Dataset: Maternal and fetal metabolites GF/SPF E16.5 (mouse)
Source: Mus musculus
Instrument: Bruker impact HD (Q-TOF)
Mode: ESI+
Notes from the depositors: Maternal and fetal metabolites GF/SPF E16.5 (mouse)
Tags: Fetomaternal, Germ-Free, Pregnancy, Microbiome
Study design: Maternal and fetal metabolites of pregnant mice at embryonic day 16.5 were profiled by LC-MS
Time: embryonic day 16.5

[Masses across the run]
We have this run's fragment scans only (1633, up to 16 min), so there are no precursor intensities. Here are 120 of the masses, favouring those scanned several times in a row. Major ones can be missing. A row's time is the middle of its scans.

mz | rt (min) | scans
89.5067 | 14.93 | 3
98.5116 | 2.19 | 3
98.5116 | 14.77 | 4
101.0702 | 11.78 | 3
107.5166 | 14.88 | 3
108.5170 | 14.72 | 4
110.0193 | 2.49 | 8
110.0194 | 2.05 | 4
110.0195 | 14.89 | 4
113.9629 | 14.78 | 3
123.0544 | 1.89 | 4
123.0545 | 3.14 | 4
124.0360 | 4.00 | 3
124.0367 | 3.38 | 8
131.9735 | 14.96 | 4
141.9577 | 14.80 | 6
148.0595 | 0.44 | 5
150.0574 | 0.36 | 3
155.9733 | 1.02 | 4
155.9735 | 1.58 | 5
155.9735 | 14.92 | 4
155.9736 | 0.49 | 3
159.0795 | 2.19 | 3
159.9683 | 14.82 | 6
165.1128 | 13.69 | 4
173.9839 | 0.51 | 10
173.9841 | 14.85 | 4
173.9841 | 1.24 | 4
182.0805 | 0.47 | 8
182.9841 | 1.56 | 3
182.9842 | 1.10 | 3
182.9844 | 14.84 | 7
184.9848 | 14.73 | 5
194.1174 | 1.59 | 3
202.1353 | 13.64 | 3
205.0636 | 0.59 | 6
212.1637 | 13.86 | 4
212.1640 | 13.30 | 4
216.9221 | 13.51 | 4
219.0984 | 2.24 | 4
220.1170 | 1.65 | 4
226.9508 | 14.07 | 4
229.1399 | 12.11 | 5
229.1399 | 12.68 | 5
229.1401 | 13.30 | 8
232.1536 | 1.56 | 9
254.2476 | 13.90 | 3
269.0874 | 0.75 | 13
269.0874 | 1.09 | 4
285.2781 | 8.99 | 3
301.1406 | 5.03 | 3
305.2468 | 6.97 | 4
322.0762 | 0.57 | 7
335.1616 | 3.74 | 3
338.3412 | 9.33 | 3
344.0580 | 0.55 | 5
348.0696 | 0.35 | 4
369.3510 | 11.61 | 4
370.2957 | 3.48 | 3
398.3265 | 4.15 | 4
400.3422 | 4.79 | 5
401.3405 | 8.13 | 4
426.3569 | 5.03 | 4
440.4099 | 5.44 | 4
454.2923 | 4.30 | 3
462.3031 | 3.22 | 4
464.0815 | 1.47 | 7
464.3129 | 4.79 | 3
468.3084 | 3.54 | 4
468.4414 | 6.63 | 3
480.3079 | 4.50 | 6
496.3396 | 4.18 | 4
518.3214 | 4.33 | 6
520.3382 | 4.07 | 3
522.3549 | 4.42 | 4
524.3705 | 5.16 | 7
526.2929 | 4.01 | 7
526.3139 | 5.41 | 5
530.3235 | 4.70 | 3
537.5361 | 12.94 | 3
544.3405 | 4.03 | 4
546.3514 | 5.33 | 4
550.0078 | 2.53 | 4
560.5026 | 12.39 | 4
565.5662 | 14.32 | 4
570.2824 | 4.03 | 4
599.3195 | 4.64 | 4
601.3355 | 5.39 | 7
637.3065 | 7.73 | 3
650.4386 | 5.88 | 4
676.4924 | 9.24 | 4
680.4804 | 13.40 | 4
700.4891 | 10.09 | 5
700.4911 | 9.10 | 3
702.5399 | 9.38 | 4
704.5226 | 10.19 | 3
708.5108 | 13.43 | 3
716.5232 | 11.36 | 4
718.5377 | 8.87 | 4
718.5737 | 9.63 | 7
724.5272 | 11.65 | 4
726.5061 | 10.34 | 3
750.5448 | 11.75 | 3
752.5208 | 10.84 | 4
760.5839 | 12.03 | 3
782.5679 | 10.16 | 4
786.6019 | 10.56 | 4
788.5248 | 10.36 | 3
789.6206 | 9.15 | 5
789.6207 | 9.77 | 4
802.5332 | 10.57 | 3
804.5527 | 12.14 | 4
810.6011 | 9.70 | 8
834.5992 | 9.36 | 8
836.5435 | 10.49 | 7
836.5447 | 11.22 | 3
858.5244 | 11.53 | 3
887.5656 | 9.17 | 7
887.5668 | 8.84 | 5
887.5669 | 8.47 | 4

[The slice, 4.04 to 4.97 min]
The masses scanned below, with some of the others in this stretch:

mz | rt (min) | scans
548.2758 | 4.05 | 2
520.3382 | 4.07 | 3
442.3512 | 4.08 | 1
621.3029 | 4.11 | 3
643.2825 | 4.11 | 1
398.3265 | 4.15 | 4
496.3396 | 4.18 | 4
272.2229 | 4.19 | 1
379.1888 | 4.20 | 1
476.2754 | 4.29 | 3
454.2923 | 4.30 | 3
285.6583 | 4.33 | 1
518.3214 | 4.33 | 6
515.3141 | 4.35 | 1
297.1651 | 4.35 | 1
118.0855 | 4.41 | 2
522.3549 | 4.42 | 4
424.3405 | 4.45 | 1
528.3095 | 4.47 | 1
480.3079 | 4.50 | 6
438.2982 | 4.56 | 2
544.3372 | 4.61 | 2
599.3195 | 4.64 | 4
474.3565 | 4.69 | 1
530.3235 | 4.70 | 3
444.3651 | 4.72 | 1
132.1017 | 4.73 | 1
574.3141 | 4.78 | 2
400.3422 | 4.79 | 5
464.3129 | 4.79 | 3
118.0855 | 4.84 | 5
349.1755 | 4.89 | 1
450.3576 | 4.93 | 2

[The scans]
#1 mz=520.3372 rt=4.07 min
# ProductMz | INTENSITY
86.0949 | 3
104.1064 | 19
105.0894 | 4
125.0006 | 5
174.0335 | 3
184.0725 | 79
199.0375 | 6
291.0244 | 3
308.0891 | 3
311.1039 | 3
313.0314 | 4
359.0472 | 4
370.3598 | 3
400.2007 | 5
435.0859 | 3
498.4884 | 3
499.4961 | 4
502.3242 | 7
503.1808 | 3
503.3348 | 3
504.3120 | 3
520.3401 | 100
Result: lysophosphatidylcholine; LPC 18:2; C26H50NO7P; [M+H]+.
Assigned peaks:
  520.3401 C26H51NO7P+ (precursor)
  502.3242 C26H49NO6P+
  308.0891 C11H19NO7P+
  199.0375 C12H7O3+
  184.0725 C5H15NO4P+
  104.1064 C5H14NO+

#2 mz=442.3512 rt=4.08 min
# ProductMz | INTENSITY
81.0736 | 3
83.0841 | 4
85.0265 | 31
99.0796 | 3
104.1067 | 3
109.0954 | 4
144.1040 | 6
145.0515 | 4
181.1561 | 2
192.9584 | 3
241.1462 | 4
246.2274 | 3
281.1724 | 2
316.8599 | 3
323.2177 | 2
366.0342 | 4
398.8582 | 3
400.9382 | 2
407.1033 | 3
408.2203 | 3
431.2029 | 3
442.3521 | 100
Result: Best ion formula, uncertain: C25H48NO5+.

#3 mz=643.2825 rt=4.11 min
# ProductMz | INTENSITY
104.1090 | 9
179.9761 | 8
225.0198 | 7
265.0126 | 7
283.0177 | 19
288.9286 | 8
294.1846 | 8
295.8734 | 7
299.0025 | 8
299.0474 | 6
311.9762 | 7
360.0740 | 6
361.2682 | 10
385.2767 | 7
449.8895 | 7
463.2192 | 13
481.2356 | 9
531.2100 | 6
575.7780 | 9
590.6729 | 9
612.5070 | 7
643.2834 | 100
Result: Ion formula C29H49NaO12P+; adduct and structure open. This ion alone may not settle the call.

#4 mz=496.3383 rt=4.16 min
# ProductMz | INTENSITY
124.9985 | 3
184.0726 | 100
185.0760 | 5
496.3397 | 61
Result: Ion formula C24H51NO7P+; adduct and structure open. (p = 0.99).
Assigned peaks:
  496.3397 C24H51NO7P+ (precursor)
  184.0726 C5H15NO4P+

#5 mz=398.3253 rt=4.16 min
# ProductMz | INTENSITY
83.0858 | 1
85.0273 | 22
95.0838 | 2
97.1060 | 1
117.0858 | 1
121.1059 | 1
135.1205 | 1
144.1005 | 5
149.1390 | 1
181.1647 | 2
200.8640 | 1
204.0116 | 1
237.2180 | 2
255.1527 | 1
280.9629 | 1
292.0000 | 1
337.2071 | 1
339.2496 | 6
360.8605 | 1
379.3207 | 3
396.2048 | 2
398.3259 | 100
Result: Fragments are those of a acylcarnitine. Mass fits CAR 16:1, C23H43NO4, as [M+H]+.
Assigned peaks:
  398.3259 C23H44NO4+ (precursor)
  144.1005 C7H14NO2+
  85.0273 C4H5O2+
  83.0858 C6H11+

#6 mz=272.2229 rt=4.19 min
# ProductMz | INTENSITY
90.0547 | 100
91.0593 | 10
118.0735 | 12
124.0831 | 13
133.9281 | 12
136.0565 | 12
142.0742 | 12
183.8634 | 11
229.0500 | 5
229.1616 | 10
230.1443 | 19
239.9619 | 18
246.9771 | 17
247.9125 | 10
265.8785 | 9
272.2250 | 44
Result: Best ion formula, uncertain: C15H30NO3+.

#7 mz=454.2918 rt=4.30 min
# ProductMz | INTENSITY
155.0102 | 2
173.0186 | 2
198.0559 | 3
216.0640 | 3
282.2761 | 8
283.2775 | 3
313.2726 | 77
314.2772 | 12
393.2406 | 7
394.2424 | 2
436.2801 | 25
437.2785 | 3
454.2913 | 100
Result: lysophosphatidylethanolamine; LPE 16:0; C21H44NO7P; [M+H]+.
Assigned peaks:
  454.2913 C21H45NO7P+ (precursor)
  436.2801 C21H43NO6P+
  313.2726 C19H37O3+

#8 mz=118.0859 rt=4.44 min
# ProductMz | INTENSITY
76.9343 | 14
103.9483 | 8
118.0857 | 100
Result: Ion formula C5H12NO2+; adduct and structure open. A better scan would help confirm this.

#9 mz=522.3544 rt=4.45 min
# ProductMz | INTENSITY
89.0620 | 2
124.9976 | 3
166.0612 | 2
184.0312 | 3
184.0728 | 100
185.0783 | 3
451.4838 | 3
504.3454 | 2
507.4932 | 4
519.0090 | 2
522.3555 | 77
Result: Ion formula C26H53NO7P+; adduct and structure open. (p = 1.00).
Assigned peaks:
  522.3555 C26H53NO7P+ (precursor)
  184.0728 C5H15NO4P+

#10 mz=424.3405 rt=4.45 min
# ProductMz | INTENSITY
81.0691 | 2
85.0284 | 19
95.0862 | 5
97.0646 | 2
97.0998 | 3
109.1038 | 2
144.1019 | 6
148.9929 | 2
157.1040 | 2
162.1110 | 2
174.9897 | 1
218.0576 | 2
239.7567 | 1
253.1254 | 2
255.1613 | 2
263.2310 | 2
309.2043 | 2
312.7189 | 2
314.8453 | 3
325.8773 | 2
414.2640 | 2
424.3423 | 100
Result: Ion formula C25H46NO4+; adduct and structure open. (p = 0.96). Likely class: Fatty Acyls.
Assigned peaks:
  424.3423 C25H46NO4+ (precursor)
  309.2043 C18H29O4+
  162.1110 C7H16NO3+
  144.1019 C7H14NO2+
  97.0998 C7H13+
  97.0646 C6H9O+
  85.0284 C4H5O2+
  81.0691 C6H9+

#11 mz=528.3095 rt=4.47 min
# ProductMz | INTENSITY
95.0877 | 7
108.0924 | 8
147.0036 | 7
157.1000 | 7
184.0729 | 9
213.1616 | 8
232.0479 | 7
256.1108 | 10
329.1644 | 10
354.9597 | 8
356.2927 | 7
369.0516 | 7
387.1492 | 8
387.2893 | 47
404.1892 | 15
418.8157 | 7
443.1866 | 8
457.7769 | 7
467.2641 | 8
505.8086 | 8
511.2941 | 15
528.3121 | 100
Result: Level 4: C27H47NO7P+.
Assigned peaks:
  528.3121 C27H47NO7P+ (precursor)
  387.2893 C25H39O3+
  356.2927 C24H38NO+
  256.1108 C19H14N+
  232.0479 C9H13O5P+•
  184.0729 C5H15NO4P+
  157.1000 C12H13+

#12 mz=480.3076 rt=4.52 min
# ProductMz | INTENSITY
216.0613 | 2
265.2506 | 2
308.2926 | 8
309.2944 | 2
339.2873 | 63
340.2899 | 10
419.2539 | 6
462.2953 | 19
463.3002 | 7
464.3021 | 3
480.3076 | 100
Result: Fragments are those of a lysophosphatidylethanolamine. Mass fits LPE 18:1, C23H46NO7P, as [M+H]+.
Assigned peaks:
  480.3076 C23H47NO7P+ (precursor)
  462.2953 C23H45NO6P+
  419.2539 C21H40O6P+
  339.2873 C21H39O3+
  308.2926 C20H38NO+

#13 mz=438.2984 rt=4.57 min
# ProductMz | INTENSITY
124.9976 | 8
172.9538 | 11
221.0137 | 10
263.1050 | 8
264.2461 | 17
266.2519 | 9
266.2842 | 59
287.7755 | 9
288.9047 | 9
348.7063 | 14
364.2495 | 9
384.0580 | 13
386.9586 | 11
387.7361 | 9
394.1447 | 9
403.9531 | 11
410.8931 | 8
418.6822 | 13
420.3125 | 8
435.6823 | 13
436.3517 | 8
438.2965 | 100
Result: Best ion formula, uncertain: C21H45NO6P+.

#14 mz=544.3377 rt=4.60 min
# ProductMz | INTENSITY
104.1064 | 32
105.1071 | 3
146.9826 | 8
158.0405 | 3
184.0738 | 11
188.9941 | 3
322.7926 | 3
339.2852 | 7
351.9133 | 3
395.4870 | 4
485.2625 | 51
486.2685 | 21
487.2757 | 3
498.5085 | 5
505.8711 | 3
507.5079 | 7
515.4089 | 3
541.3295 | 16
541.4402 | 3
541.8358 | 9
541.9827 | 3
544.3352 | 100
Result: Probably LPC 18:1, C26H52NO7P, as [M+Na]+. (p = 0.73).
Assigned peaks:
  544.3352 C26H52NNaO7P+ (precursor)
  487.2757 C23H45NaO7P+
  485.2625 C23H43NaO7P+
  339.2852 C19H40NaO3+
  146.9826 C4H4O4P+
  104.1064 C5H14NO+

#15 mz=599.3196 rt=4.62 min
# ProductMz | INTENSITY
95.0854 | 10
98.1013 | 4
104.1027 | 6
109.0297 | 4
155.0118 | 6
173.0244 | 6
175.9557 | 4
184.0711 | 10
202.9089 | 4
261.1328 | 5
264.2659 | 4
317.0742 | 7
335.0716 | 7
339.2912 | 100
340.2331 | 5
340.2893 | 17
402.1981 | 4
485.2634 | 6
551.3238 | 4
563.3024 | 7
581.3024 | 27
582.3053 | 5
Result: Best ion formula, uncertain: C27H52O12P+. A better scan would help confirm this.

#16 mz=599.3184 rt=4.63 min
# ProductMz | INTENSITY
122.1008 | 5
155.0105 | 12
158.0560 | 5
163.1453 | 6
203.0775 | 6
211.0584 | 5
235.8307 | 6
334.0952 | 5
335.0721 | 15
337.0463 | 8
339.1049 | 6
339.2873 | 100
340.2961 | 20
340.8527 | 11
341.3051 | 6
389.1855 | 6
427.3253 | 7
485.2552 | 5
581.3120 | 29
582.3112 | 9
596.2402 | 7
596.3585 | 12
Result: Probably LPI 18:1, C27H51O12P, as [M+H]+. (p = 0.75).
Assigned peaks:
  341.3051 C21H41O3+
  339.2873 C21H39O3+
  339.1049 C9H24O11P+
  335.0721 C9H20O11P+
  211.0584 C10H11O5+
  155.0105 C3H8O5P+

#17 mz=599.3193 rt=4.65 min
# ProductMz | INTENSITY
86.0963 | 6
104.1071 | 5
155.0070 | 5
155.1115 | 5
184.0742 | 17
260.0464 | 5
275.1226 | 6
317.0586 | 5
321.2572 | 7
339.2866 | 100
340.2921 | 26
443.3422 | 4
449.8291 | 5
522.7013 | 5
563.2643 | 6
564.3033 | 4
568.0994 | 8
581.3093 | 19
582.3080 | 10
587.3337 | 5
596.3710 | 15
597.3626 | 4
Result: A weak lead: LPI 18:1, C27H51O12P, [M+H]+. A better scan would help confirm this. (p = 0.69).
Assigned peaks:
  339.2866 C21H39O3+
  321.2572 C24H33+

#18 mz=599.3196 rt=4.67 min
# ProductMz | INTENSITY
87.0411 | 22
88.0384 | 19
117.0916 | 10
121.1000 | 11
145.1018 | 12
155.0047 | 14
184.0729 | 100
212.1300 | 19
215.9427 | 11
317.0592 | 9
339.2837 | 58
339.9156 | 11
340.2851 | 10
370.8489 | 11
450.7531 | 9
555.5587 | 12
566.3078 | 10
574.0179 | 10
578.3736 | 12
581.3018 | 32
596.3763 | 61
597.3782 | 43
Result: By mass alone: 121.1000 C9H13+, 88.0384 C3H6NO2+. No formula scored well. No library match.

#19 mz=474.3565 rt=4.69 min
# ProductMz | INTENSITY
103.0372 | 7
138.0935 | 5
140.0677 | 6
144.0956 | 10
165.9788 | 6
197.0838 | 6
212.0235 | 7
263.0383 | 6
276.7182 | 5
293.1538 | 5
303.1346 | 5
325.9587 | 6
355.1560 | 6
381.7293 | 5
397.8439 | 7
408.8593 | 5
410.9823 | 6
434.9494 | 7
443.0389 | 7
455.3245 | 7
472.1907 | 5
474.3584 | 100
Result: Best ion formula, uncertain: C29H48NO4+.

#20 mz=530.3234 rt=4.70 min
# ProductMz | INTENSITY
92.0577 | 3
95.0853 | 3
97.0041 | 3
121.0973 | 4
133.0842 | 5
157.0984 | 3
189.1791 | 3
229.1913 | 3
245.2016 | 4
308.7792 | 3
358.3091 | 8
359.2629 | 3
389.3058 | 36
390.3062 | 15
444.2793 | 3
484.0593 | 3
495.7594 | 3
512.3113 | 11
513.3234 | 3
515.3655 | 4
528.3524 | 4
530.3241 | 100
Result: lysophosphatidylethanolamine; LPE 22:4; C27H48NO7P; [M+H]+.
Assigned peaks:
  530.3241 C27H49NO7P+ (precursor)
  512.3113 C27H47NO6P+
  358.3091 C24H40NO+
  97.0041 CH6O3P+
  95.0853 C7H11+

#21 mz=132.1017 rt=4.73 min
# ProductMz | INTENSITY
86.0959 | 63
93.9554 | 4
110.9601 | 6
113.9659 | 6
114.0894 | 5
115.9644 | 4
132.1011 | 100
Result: C6H14NO2+; most likely C6H13NO2 as [M+H]+. No structure assigned. (p = 0.96).
Assigned peaks:
  132.1011 C6H14NO2+ (precursor)
  86.0959 C5H12N+
Structure candidates for C6H13NO2 [M+H]+, most likely first:
  Leucine, CC(C)CC(N)C(=O)O, p=0.30
  Isoleucine, CCC(C)C(N)C(=O)O, p=0.07
  none of these, p=0.63

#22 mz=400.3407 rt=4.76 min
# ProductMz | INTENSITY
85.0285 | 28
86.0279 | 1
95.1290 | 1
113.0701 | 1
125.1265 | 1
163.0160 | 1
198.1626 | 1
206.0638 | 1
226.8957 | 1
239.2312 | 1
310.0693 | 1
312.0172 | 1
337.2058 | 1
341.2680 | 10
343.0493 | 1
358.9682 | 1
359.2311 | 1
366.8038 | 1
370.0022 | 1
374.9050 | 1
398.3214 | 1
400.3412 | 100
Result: Ion formula C23H46NO4+; adduct and structure open. A better scan would help confirm this. (p = 0.90).
Assigned peaks:
  400.3412 C23H46NO4+ (precursor)
  341.2680 C20H37O4+
  85.0285 C4H5O2+

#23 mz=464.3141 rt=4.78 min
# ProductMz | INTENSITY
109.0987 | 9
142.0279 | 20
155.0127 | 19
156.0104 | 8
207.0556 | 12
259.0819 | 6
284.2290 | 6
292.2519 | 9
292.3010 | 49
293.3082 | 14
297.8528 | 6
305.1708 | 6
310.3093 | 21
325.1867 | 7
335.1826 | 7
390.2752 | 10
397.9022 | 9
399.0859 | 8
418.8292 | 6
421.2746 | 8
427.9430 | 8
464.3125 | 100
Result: Ion formula C23H47NO6P+; adduct and structure open.

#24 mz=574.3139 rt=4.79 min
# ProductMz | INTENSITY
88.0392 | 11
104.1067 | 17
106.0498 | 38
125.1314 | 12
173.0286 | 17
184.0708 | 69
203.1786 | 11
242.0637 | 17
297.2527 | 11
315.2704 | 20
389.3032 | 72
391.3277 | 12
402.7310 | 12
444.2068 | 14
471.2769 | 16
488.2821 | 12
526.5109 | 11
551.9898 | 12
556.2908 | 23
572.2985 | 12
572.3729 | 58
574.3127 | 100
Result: Best ion formula, uncertain: C28H49NO9P+.

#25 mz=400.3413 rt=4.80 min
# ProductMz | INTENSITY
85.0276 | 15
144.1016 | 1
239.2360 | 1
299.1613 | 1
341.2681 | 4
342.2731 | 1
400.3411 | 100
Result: CAR 16:0, C23H45NO4, [M+H]+; acylcarnitine by its class-specific fragments.
Assigned peaks:
  400.3411 C23H46NO4+ (precursor)
  341.2681 C20H37O4+
  239.2360 C16H31O+
  144.1016 C7H14NO2+
  85.0276 C4H5O2+

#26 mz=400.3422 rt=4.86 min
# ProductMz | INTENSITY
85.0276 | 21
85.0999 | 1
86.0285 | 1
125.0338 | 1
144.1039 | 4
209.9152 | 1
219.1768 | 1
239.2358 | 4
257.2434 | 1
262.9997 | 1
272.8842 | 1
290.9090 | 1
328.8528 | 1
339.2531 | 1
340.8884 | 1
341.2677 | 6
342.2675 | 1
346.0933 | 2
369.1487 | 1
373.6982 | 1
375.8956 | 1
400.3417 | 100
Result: Ion formula C23H46NO4+; adduct and structure open. A better scan would help confirm this. (p = 0.96).
Assigned peaks:
  400.3417 C23H46NO4+ (precursor)
  341.2677 C20H37O4+
  239.2358 C16H31O+
  85.0999 C6H13+
  85.0276 C4H5O2+

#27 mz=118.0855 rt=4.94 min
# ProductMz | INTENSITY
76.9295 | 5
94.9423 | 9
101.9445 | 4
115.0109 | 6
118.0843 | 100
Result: Ion formula C5H12NO2+; adduct and structure open. A better scan would help confirm this.

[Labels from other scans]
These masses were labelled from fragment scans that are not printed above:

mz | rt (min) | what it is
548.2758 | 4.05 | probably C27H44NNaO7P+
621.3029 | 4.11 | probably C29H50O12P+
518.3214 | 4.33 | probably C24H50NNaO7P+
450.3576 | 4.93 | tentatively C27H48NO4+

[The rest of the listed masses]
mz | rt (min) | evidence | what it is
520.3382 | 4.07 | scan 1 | LPC 18:2, C26H50NO7P [M+H]+
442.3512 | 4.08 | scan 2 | tentatively C25H48NO5+
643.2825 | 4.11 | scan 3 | probably C29H49NaO12P+
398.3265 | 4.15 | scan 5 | CAR 16:1, C23H43NO4 [M+H]+
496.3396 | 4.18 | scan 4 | C24H51NO7P+
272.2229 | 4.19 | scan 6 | tentatively C15H30NO3+
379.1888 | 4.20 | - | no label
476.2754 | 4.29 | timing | probably [M+Na]+ of the molecule that gives 454.2923 (LPE 16:0)
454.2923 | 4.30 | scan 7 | LPE 16:0, C21H44NO7P [M+H]+
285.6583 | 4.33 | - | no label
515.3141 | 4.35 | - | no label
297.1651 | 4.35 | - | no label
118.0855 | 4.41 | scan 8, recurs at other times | probably C5H12NO2+ (perhaps background, or a peak's tail)
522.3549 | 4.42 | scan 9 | C26H53NO7P+
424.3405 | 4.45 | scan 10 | C25H46NO4+
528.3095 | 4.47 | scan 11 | C27H47NO7P+
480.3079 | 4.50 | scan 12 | LPE 18:1, C23H46NO7P [M+H]+
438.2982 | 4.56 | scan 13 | tentatively C21H45NO6P+
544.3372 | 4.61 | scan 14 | likely LPC 18:1, C26H52NO7P [M+Na]+
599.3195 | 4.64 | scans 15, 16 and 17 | likely LPI 18:1, C27H51O12P [M+H]+
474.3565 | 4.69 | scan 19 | tentatively C29H48NO4+
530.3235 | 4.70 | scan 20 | LPE 22:4, C27H48NO7P [M+H]+
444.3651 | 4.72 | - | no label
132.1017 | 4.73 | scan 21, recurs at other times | probably C6H13NO2 [M+H]+ (perhaps background, or a peak's tail)
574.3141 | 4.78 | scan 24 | tentatively C28H49NO9P+
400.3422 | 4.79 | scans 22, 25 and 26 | CAR 16:0, C23H45NO4 [M+H]+
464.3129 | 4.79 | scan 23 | probably C23H47NO6P+
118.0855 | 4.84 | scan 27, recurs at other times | probably C5H12NO2+ (perhaps background, or a peak's tail)
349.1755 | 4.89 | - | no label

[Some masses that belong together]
- At 4.30 min, 2 masses probably come from one molecule, LPE 16:0 (C21H44NO7P): 454.2923 [M+H]+ and 476.2754 [M+Na]+.